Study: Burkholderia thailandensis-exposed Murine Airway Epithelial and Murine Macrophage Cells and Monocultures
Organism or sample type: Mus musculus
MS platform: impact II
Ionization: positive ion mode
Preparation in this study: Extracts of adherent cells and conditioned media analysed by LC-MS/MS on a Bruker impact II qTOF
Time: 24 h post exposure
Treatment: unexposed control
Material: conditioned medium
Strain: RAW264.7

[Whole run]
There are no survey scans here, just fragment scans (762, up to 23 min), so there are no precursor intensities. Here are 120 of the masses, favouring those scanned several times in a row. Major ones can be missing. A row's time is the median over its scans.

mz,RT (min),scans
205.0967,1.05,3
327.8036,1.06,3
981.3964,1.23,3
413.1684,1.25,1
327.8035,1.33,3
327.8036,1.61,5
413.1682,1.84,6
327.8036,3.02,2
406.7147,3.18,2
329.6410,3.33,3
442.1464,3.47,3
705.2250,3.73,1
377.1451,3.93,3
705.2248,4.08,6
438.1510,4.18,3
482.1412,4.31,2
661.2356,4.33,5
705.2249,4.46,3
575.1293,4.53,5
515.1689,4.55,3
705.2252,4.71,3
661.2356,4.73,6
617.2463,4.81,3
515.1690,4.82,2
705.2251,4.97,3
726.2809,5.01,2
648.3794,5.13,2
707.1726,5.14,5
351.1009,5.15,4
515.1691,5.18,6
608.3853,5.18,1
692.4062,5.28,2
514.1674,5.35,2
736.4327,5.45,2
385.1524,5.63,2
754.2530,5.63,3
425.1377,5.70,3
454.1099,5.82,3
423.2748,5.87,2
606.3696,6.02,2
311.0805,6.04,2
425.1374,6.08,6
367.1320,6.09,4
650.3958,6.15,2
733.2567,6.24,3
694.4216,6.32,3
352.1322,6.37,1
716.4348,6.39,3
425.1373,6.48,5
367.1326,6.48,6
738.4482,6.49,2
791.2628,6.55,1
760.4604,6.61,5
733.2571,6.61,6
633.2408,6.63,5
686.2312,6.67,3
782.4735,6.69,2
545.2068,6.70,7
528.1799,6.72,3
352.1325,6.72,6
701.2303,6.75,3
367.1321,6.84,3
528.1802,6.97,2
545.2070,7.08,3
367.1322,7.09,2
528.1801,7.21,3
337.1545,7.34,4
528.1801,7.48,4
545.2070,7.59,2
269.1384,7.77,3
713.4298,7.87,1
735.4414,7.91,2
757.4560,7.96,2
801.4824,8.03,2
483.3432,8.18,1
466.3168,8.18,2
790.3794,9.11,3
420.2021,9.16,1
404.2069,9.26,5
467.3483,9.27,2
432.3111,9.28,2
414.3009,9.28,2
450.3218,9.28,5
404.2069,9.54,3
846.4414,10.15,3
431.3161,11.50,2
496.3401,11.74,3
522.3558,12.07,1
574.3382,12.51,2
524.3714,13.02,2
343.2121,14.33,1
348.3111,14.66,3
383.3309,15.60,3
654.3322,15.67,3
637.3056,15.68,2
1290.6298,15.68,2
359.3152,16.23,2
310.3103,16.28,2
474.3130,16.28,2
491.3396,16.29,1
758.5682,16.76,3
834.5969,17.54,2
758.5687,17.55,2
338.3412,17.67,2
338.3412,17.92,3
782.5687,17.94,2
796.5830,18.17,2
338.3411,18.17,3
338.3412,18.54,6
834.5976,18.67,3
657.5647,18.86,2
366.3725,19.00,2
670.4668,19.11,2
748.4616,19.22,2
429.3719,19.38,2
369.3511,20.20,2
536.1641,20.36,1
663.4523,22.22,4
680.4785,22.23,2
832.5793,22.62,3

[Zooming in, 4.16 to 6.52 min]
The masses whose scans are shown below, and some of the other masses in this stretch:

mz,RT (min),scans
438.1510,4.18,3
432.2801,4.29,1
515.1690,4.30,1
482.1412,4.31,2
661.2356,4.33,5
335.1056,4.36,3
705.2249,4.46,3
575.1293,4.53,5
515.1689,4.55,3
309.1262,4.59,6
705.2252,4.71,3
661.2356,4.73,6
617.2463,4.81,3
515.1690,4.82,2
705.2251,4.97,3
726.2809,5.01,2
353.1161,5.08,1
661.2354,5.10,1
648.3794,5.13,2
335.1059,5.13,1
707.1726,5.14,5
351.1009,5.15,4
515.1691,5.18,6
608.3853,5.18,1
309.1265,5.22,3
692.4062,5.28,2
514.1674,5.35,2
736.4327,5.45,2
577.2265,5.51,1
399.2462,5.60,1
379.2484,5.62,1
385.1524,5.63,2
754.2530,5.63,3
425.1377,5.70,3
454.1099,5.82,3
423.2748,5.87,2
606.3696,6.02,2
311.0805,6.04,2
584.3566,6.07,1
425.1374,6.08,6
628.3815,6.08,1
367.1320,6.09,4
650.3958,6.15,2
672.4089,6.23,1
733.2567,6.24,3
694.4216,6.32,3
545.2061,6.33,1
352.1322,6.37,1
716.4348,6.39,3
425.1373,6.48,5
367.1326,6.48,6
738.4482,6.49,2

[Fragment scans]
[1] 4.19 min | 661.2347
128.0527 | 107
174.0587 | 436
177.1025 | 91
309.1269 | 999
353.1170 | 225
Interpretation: The ion is best explained as C21H45N2O19S+.
Peak assignments: 309.1269 C15H21N2O3S+ | 177.1025 C10H13N2O+ | 174.0587 C7H12NO2S+ | 128.0527 C6H10NS+

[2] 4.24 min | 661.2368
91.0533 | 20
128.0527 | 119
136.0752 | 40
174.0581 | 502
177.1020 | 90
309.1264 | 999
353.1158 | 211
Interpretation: Formula only (level 4): ion C21H45N2O19S+; adduct uncertain.
Peak assignments: 353.1158 C16H21N2O5S+ | 309.1264 C15H21N2O3S+ | 177.1020 C10H13N2O+ | 174.0581 C7H12NO2S+ | 136.0752 C8H10NO+ | 128.0527 C6H10NS+

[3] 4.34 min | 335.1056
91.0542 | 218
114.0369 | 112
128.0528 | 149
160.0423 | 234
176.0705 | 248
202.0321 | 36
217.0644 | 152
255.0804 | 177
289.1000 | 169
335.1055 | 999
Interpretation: Tentative: Penicillin G (C16H18N2O4S, [M+H]+), CC1(C)SC2C(NC(=O)Cc3ccccc3)C(=O)N2C1C(=O)O, or a close isomer. Belongs to Organic acids and derivatives > Carboxylic acids and derivatives.
Peak assignments: 335.1055 C16H19N2O4S+ precursor | 289.1000 C15H17N2O2S+ (CH2O2 lost) | 176.0705 C10H10NO2+ | 160.0423 C6H10NO2S+ | 128.0528 C6H10NS+ | 114.0369 C5H8NS+ | 91.0542 C7H7+

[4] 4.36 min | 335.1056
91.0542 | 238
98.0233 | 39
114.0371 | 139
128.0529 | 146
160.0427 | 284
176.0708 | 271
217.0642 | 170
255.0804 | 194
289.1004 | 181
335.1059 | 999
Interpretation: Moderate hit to Penicillin G, CC1(C)SC2C(NC(=O)Cc3ccccc3)C(=O)N2C1C(=O)O; C16H18N2O4S as [M+H]+. The formula is firmer than the structure. Compound class: Organic acids and derivatives > Carboxylic acids and derivatives.
Peak assignments: 335.1059 C16H19N2O4S+ precursor | 289.1004 C15H17N2O2S+ (CH2O2 lost) | 217.0642 C8H13N2O3S+ | 176.0708 C10H10NO2+ | 160.0427 C6H10NO2S+ | 128.0529 C6H10NS+ | 114.0371 C5H8NS+ | 98.0233 C4H4NO2+ | 91.0542 C7H7+

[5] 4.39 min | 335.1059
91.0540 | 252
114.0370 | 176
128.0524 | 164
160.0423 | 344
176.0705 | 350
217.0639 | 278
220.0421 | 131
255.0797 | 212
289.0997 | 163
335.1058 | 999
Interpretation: [M+H]+ of C16H18N2O4S. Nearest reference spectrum Penicillin G, CC1(C)SC2C(NC(=O)Cc3ccccc3)C(=O)N2C1C(=O)O; the fit is partial, so an isomer is as likely.
Peak assignments: 335.1058 C16H19N2O4S+ precursor | 289.0997 C15H17N2O2S+ (CH2O2 lost) | 220.0421 C11H10NO2S+ | 217.0639 C8H13N2O3S+ | 176.0705 C10H10NO2+ | 160.0423 C6H10NO2S+ | 128.0524 C6H10NS+ | 114.0370 C5H8NS+ | 91.0540 C7H7+

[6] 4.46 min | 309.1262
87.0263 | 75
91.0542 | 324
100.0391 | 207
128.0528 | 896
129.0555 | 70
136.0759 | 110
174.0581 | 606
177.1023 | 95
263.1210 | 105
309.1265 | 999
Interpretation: Ion formula C15H21N2O3S+; adduct and structure open. Class: Carboxylic acids and derivatives.
Peak assignments: 309.1265 C15H21N2O3S+ precursor | 263.1210 C14H19N2OS+ (CH2O2 lost) | 177.1023 C10H13N2O+ | 174.0581 C7H12NO2S+ | 136.0759 C8H10NO+ | 128.0528 C6H10NS+ | 100.0391 C4H6NO2+ | 91.0542 C7H7+ | 87.0263 C4H7S+

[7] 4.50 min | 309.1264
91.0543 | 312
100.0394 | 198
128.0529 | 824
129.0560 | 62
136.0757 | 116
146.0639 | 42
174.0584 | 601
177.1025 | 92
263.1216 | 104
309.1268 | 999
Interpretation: Ion formula C15H21N2O3S+; adduct and structure open.
Peak assignments: 309.1268 C15H21N2O3S+ precursor | 263.1216 C14H19N2OS+ (CH2O2 lost) | 177.1025 C10H13N2O+ | 174.0584 C7H12NO2S+ | 146.0639 C6H12NOS+ | 136.0757 C8H10NO+ | 128.0529 C6H10NS+ | 100.0394 C4H6NO2+ | 91.0543 C7H7+

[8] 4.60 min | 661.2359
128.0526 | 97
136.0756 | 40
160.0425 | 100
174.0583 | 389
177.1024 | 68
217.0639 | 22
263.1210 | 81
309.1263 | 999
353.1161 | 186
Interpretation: Precursor ion composition C21H45N2O19S+; no structure assigned.
Peak assignments: 353.1161 C16H21N2O5S+ | 309.1263 C15H21N2O3S+ | 263.1210 C14H19N2OS+ | 177.1024 C10H13N2O+ | 174.0583 C7H12NO2S+ | 160.0425 C6H10NO2S+ | 128.0526 C6H10NS+

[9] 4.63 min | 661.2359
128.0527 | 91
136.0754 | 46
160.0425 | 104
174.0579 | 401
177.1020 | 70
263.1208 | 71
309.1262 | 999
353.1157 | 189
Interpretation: Level 4: C21H45N2O19S+.
Peak assignments: 353.1157 C16H21N2O5S+ | 309.1262 C15H21N2O3S+ | 263.1208 C14H19N2OS+ | 177.1020 C10H13N2O+ | 174.0579 C7H12NO2S+ | 160.0425 C6H10NO2S+ | 136.0754 C8H10NO+ | 128.0527 C6H10NS+

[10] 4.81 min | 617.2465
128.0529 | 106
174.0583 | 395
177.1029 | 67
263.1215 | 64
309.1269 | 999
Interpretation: Ion formula C30H41N4O6S2+; adduct and structure open. Class: Carboxylic acids and derivatives.
Peak assignments: 263.1215 C14H19N2OS+ | 177.1029 C10H13N2O+ | 174.0583 C7H12NO2S+ | 128.0529 C6H10NS+

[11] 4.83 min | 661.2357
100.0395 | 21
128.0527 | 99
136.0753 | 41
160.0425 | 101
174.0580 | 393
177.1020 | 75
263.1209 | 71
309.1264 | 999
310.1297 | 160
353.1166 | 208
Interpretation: Formula only (level 4): ion C21H45N2O19S+; adduct uncertain.
Peak assignments: 353.1166 C16H21N2O5S+ | 309.1264 C15H21N2O3S+ | 263.1209 C14H19N2OS+ | 177.1020 C10H13N2O+ | 174.0580 C7H12NO2S+ | 160.0425 C6H10NO2S+ | 136.0753 C8H10NO+ | 128.0527 C6H10NS+

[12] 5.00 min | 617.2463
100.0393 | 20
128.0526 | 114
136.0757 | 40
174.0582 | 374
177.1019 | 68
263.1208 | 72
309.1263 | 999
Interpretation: Ion formula C30H41N4O6S2+; adduct and structure open. Class: Carboxylic acids and derivatives.
Peak assignments: 263.1208 C14H19N2OS+ | 177.1019 C10H13N2O+ | 174.0582 C7H12NO2S+ | 128.0526 C6H10NS+

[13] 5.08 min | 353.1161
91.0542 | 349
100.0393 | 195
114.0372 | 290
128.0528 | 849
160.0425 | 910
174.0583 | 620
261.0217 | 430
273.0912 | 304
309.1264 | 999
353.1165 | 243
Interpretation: C16H21N2O5S+; most likely C16H20N2O5S as [M+H]+. No structure assigned. Class: Carboxylic acids and derivatives.
Structure candidates for C16H20N2O5S [M+H]+, most likely first: Benzylpenicilloic acid, CC1(C)SC(C(NC(=O)Cc2ccccc2)C(=O)O)NC1C(=O)O: 47% | CC1(C)C(C(=O)O)N2C(=O)C(NC(=O)Cc3ccccc3)C2[SH]1O: 13% | CC1(C)SCC(NC(=O)OCc2ccccc2)C(=O)NC1C(=O)O: 4% | something else: 36%
Peak assignments: 353.1165 C16H21N2O5S+ precursor | 309.1264 C15H21N2O3S+ (CO2 lost) | 273.0912 C11H17N2O4S+ (C5H4O lost) | 261.0217 C13H9O4S+ | 174.0583 C7H12NO2S+ | 160.0425 C6H10NO2S+ | 128.0528 C6H10NS+ | 114.0372 C5H8NS+ | 100.0393 C4H6NO2+ | 91.0542 C7H7+

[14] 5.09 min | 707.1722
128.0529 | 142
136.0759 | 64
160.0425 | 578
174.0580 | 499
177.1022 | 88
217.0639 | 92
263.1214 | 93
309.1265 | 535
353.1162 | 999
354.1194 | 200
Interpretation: Formula only (level 4): ion C24H40N2O18PS+; adduct uncertain.
Peak assignments: 177.1022 C10H13N2O+ | 174.0580 C7H12NO2S+ | 160.0425 C6H10NO2S+ | 136.0759 C8H10NO+ | 128.0529 C6H10NS+

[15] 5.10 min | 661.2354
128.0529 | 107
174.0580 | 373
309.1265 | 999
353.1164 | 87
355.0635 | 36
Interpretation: Level 4: C21H45N2O19S+.
Peak assignments: 353.1164 C16H21N2O5S+ | 309.1265 C15H21N2O3S+ | 174.0580 C7H12NO2S+ | 128.0529 C6H10NS+

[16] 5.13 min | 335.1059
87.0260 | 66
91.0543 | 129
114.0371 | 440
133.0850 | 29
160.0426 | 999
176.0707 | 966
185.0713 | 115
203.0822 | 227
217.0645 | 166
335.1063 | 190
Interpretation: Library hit: Penicillin G; C16H18N2O4S; [M+H]+; CC1(C)SC2C(NC(=O)Cc3ccccc3)C(=O)N2C1C(=O)O. Isomers are not excluded. Compound class: Organic acids and derivatives / Carboxylic acids and derivatives.
Peak assignments: 335.1063 C16H19N2O4S+ precursor | 176.0707 C10H10NO2+ | 160.0426 C6H10NO2S+ | 114.0371 C5H8NS+ | 91.0543 C7H7+ benzyl/tropylium | 87.0260 C4H7S+

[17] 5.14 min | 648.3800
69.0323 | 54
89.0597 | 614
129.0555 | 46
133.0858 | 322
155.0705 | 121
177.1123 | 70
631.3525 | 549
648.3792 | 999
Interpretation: Ranked ion formulas (unconfirmed): C32H55N3NaO9+ 0.41. Losses from the precursor: NH3 to 631.3525. Fragments with one fitting formula: 155.0705 C8H11O3+, 89.0597 C4H9O2+. Often a marker: 89.0597 (polyethylene glycol unit); isomers are possible.

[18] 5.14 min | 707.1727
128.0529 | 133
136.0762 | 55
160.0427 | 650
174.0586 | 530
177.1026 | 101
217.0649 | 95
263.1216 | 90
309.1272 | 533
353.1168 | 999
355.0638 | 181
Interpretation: Precursor ion composition C24H40N2O18PS+; no structure assigned.
Peak assignments: 177.1026 C10H13N2O+ | 174.0586 C7H12NO2S+ | 160.0427 C6H10NO2S+ | 136.0762 C8H10NO+ | 128.0529 C6H10NS+

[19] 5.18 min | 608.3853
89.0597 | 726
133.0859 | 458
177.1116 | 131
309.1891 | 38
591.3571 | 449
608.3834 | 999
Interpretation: Formula C26H54O14, ion [M+NH4]+. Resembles HO-PEG13-OH (OCCOCCOCCOCCOCCOCCOCCOCCOCCOCCOCCOCCOCCO) but not peak for peak; possibly an isomer.
Peak assignments: 608.3834 C26H58NO14+ precursor | 177.1116 C8H17O4+ | 133.0859 C6H13O3+ | 89.0597 C4H9O2+

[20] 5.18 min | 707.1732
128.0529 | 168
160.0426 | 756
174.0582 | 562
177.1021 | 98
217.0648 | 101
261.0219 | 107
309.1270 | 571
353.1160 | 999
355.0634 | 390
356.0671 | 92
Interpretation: Formula only (level 4): ion C24H40N2O18PS+; adduct uncertain.
Peak assignments: 177.1021 C10H13N2O+ | 174.0582 C7H12NO2S+ | 160.0426 C6H10NO2S+ | 128.0529 C6H10NS+

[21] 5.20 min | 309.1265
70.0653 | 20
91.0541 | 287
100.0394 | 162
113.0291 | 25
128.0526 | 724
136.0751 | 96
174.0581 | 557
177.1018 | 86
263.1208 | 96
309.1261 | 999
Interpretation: Ion formula C15H21N2O3S+; adduct and structure open. Class: Carboxylic acids and derivatives.
Peak assignments: 309.1261 C15H21N2O3S+ precursor | 263.1208 C14H19N2OS+ (CH2O2 lost) | 177.1018 C10H13N2O+ | 174.0581 C7H12NO2S+ | 136.0751 C8H10NO+ | 128.0526 C6H10NS+ | 100.0394 C4H6NO2+ | 91.0541 C7H7+

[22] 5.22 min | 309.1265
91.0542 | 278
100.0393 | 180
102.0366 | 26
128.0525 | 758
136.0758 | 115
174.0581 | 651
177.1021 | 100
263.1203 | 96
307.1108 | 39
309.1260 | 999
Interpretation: Ion formula C15H21N2O3S+; adduct and structure open.
Peak assignments: 309.1260 C15H21N2O3S+ precursor | 263.1203 C14H19N2OS+ (CH2O2 lost) | 177.1021 C10H13N2O+ | 174.0581 C7H12NO2S+ | 136.0758 C8H10NO+ | 128.0525 C6H10NS+ | 100.0393 C4H6NO2+ | 91.0542 C7H7+

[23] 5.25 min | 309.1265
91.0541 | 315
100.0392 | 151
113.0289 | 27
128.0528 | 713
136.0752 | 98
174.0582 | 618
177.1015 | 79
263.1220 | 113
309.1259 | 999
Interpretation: Ion formula C15H21N2O3S+; adduct and structure open.
Peak assignments: 309.1259 C15H21N2O3S+ precursor | 263.1220 C14H19N2OS+ (CH2O2 lost) | 177.1015 C10H13N2O+ | 174.0582 C7H12NO2S+ | 136.0752 C8H10NO+ | 128.0528 C6H10NS+ | 100.0392 C4H6NO2+ | 91.0541 C7H7+

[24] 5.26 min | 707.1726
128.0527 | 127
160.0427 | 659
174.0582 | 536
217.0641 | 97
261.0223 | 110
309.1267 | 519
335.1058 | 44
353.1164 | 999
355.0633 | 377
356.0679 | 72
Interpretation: C24H40N2O18PS+ fits the precursor's mass; [M+H]+ of C24H39N2O18PS. Structure not assigned.
Peak assignments: 174.0582 C7H12NO2S+ | 160.0427 C6H10NO2S+ | 128.0527 C6H10NS+

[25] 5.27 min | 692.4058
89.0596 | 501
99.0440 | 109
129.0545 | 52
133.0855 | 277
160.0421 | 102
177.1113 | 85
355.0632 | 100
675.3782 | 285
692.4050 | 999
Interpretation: C30H62NO16+; most likely C30H58O16 as [M+NH4]+. No structure assigned.
Structure candidates for C30H58O16 [M+NH4]+, most likely first: O=C(O)CCCCC(=O)OCCOCCOCCOCCOCCOCCOCCOCCOCCOCCOCCOCCO: 16% | O=C(CCCCC(=O)OCCOCCOCCOCCOCCOCCO)OCCOCCOCCOCCOCCOCCO (in silico): 7% | O=C(CCCCC(=O)OCCOCCOCCOCCOCCOCCOCCO)OCCOCCOCCOCCOCCO (in silico): 3% | something else: 74%
Peak assignments: 692.4050 C30H62NO16+ precursor | 675.3782 C30H59O16+ (NH3 lost) | 177.1113 C8H17O4+ | 133.0855 C6H13O3+ | 129.0545 C6H9O3+ | 99.0440 C5H7O2+ | 89.0596 C4H9O2+

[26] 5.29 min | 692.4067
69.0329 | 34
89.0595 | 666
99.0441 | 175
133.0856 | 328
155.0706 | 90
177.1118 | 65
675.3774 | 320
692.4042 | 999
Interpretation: C30H62NO16+; most likely C30H58O16 as [M+NH4]+. No structure assigned.
Structure candidates for C30H58O16 [M+NH4]+, most likely first: O=C(O)CCCCC(=O)OCCOCCOCCOCCOCCOCCOCCOCCOCCOCCOCCOCCO: 16% | O=C(CCCCC(=O)OCCOCCOCCOCCOCCOCCO)OCCOCCOCCOCCOCCOCCO (in silico): 7% | O=C(CCCCC(=O)OCCOCCOCCOCCOCCOCCOCCO)OCCOCCOCCOCCOCCO (in silico): 3% | something else: 74%
Peak assignments: 692.4042 C30H62NO16+ precursor | 675.3774 C30H59O16+ (NH3 lost) | 177.1118 C8H17O4+ | 155.0706 C8H11O3+ | 133.0856 C6H13O3+ | 99.0441 C5H7O2+ | 89.0595 C4H9O2+ | 69.0329 C4H5O+

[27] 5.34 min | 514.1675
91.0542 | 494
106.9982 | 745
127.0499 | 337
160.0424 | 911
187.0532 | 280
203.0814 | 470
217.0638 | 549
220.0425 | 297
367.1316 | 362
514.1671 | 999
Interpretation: C22H32N3O7S2+; most likely C22H31N3O7S2 as [M+H]+. No structure assigned. Class: Carboxylic acids and derivatives.
Peak assignments: 514.1671 C22H32N3O7S2+ precursor | 220.0425 C11H10NO2S+ | 203.0814 C11H11N2O2+ | 160.0424 C6H10NO2S+ | 127.0499 C5H7N2O2+ | 91.0542 C7H7+

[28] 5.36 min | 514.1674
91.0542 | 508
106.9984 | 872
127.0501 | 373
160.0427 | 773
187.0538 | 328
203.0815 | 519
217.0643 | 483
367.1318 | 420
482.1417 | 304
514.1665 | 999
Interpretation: C22H32N3O7S2+; most likely C22H31N3O7S2 as [M+H]+. No structure assigned. Class: Carboxylic acids and derivatives.
Peak assignments: 514.1665 C22H32N3O7S2+ precursor | 482.1417 C21H28N3O6S2+ (CH4O lost) | 367.1318 C17H23N2O5S+ | 203.0815 C11H11N2O2+ | 160.0427 C6H10NO2S+ | 127.0501 C5H7N2O2+ | 91.0542 C7H7+

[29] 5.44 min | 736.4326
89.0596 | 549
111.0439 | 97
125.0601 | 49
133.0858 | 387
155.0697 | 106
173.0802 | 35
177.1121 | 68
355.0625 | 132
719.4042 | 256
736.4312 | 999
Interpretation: Ranked ion formulas (unconfirmed): C32H66NO17+ 0.61. If right, neutral C32H62O17, [M+NH4]+. If C32H66NO17+: assigned product ions: 719.4042 C32H63O17+, 177.1121 C8H17O4+, 173.0802 C8H13O4+, 155.0697 C8H11O3+, 133.0858 C6H13O3+, 125.0601 C7H9O2+, 111.0439 C6H7O2+, 89.0596 C4H9O2+. Losses from the precursor: NH3 to 719.4042.

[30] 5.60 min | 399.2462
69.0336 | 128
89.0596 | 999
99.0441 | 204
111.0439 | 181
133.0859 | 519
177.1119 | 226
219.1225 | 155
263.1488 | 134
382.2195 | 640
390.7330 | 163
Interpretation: Ranked ion formulas (unconfirmed): C18H36N2NaO6+ 0.46. Losses from the precursor: NH3 to 382.2195. Fragments with one fitting formula: 89.0596 C4H9O2+. Often a marker: 89.0596 (polyethylene glycol unit); isomers are possible.

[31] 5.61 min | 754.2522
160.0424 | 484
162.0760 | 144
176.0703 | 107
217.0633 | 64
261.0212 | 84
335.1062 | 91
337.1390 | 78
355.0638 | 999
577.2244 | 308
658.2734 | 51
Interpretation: The ion is best explained as C31H49NO16PS+.
Peak assignments: 261.0212 C13H9O4S+ | 217.0633 C9H14O4P+ | 176.0703 C10H10NO2+ | 162.0760 C6H12NO4+ | 160.0424 C6H10NO2S+

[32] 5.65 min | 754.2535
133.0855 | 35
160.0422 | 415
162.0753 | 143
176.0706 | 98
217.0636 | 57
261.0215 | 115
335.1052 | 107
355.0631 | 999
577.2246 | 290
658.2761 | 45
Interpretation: Formula only (level 4): ion C26H48N3O20S+; adduct uncertain.
Peak assignments: 261.0215 C13H9O4S+ | 176.0706 C10H10NO2+ | 162.0753 C6H12NO4+ | 160.0422 C6H10NO2S+

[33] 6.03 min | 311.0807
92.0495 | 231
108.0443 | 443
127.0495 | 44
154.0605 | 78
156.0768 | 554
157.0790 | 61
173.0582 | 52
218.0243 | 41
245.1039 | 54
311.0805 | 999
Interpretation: Neutral formula C12H14N4O4S ([M+H]+); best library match Sulfadimethoxine, SMILES COc1cc(NS(=O)(=O)c2ccc(N)cc2)nc(OC)n1. Belongs to Benzenoids / Benzene and substituted derivatives.
Peak assignments: 311.0805 C12H15N4O4S+ precursor | 245.1039 C12H13N4O2+ (H2O2S lost) | 156.0768 C6H10N3O2+ (piece *Nc1cc(OC)nc(OC)n1) | 154.0605 C6H8N3O2+ (piece *Nc1cc(OC)nc(OC)n1) | 127.0495 C5H7N2O2+ | 108.0443 C6H6NO+ | 92.0495 C6H6N+ (piece *c1ccc(N)cc1)

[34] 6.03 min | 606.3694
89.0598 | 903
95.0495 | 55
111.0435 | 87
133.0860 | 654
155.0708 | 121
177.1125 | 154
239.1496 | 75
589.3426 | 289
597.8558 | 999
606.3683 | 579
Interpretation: Losses from the precursor: NH3 to 589.3426. Fragments with one fitting formula: 155.0708 C8H11O3+, 133.0860 C6H13O3+, 95.0495 C6H7O+, 89.0598 C4H9O2+. Often a marker: 133.0860 (polyethylene glycol unit), 89.0598 (polyethylene glycol unit); isomers are possible.

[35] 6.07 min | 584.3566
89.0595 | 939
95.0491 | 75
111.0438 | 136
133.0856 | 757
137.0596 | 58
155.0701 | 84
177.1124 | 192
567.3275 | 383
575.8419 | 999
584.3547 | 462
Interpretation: Losses from the precursor: NH3 to 567.3275. Fragments with one fitting formula: 89.0595 C4H9O2+. Often a marker: 89.0595 (polyethylene glycol unit); isomers are possible.

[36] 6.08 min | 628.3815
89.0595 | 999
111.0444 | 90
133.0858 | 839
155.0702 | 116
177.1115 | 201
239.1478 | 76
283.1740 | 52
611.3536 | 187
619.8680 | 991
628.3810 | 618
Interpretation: Losses from the precursor: NH3 to 611.3536. Fragments with one fitting formula: 111.0444 C6H7O2+, 89.0595 C4H9O2+. Often a marker: 89.0595 (polyethylene glycol unit); isomers are possible.

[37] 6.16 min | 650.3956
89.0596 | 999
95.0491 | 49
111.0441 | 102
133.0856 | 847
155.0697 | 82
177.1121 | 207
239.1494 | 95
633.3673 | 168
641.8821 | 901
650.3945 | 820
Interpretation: Losses from the precursor: NH3 to 633.3673. Fragments with one fitting formula: 89.0596 C4H9O2+. Often a marker: 89.0596 (polyethylene glycol unit); isomers are possible.

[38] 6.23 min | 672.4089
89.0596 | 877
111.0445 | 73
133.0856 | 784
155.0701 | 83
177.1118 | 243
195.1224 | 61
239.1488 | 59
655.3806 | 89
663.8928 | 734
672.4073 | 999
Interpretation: Losses from the precursor: NH3 to 655.3806. Fragments with one fitting formula: 111.0445 C6H7O2+, 89.0596 C4H9O2+. Often a marker: 89.0596 (polyethylene glycol unit); isomers are possible.

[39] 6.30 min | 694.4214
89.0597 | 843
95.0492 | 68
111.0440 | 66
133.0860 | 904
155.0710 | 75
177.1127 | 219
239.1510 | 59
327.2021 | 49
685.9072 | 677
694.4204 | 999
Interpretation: Best ion formula, uncertain: C30H64NO16+.
Structure candidates for C30H60O16 [M+NH4]+, most likely first: OCCOCCOCCOCCOCCOCCOCCOC=COCCOCCOCCOCCOCCOCCOCCO (in silico): 12% | something else: 88%
Peak assignments: 694.4204 C30H64NO16+ precursor | 327.2021 C14H31O8+ | 177.1127 C8H17O4+ | 155.0710 C8H11O3+ | 133.0860 C6H13O3+ | 111.0440 C6H7O2+ | 95.0492 C6H7O+ | 89.0597 C4H9O2+

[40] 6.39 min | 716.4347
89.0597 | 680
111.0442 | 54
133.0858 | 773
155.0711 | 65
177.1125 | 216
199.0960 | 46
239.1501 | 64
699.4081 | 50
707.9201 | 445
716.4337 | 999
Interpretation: Fragments with one fitting formula: 155.0711 C8H11O3+, 111.0442 C6H7O2+, 89.0597 C4H9O2+. Often a marker: 89.0597 (polyethylene glycol unit); isomers are possible.

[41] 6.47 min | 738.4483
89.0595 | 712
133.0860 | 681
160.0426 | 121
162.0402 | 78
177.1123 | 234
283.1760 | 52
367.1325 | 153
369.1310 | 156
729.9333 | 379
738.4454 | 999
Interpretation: Fragments with one fitting formula: 133.0860 C6H13O3+, 89.0595 C4H9O2+. Often a marker: 133.0860 (polyethylene glycol unit), 89.0595 (polyethylene glycol unit); isomers are possible.

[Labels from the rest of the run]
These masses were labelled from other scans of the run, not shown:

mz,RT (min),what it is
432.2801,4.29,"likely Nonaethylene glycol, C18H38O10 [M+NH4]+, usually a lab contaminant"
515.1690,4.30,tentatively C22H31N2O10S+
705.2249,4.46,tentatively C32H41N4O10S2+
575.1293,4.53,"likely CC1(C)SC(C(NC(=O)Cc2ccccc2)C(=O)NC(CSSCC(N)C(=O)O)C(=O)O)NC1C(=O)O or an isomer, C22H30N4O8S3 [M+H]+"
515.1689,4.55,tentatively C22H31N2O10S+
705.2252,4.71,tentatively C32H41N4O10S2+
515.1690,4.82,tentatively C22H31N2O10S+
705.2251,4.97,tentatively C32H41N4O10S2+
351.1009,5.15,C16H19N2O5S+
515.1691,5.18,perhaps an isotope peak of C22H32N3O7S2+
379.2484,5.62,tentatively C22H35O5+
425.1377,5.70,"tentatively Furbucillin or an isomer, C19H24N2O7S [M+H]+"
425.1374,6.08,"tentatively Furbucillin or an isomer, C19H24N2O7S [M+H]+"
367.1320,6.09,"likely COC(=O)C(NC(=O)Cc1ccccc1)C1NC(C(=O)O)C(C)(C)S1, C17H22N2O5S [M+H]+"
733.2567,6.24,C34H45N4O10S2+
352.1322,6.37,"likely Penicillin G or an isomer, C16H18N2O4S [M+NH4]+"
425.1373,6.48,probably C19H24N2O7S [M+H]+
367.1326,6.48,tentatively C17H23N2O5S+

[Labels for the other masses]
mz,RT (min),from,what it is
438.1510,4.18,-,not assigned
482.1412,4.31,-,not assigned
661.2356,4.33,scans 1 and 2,C21H45N2O19S+
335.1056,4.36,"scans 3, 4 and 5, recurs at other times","tentatively Penicillin G or an isomer, C16H18N2O4S [M+H]+ (perhaps background, or a peak's tail)"
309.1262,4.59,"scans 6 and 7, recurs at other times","C15H21N2O3S+ (perhaps background, or a peak's tail)"
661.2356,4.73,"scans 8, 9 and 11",C21H45N2O19S+
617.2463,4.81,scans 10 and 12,C30H41N4O6S2+
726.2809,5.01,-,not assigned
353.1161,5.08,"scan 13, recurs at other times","probably C16H20N2O5S [M+H]+ (perhaps background, or a peak's tail)"
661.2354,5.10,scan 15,C21H45N2O19S+
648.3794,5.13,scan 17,not assigned
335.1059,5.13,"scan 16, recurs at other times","putatively Penicillin G, C16H18N2O4S [M+H]+ (perhaps background, or a peak's tail)"
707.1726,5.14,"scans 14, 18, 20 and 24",probably C24H39N2O18PS [M+H]+
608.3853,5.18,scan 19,"tentatively HO-PEG13-OH or an isomer, C26H54O14 [M+NH4]+, usually a lab contaminant"
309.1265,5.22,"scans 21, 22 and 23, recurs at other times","C15H21N2O3S+ (perhaps background, or a peak's tail)"
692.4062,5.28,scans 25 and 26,probably C30H58O16 [M+NH4]+
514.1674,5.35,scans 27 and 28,probably C22H31N3O7S2 [M+H]+
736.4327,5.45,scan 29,not assigned
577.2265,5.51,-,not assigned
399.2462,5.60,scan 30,not assigned
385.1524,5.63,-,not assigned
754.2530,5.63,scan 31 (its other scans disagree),C31H49NO16PS+
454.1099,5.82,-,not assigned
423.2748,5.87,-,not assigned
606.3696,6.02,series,"probably a PEG-type polymer or detergent, in a series with steps of C2H4O"
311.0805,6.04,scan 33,"putatively Sulfadimethoxine, C12H14N4O4S [M+H]+, often an added standard"
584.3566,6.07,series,"probably a PEG-type polymer or detergent, in a series with steps of C2H4O"
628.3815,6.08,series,"probably a PEG-type polymer or detergent, in a series with steps of C2H4O"
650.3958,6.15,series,"probably a PEG-type polymer or detergent, in a series with steps of C2H4O"
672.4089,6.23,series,"probably a PEG-type polymer or detergent, in a series with steps of C2H4O"
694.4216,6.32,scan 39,"tentatively C30H64NO16+, in a PEG-type series, so probably a contaminant"
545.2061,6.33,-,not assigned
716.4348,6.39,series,"probably a PEG-type polymer or detergent, in a series with steps of C2H4O"
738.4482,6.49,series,"probably a PEG-type polymer or detergent, in a series with steps of C2H4O"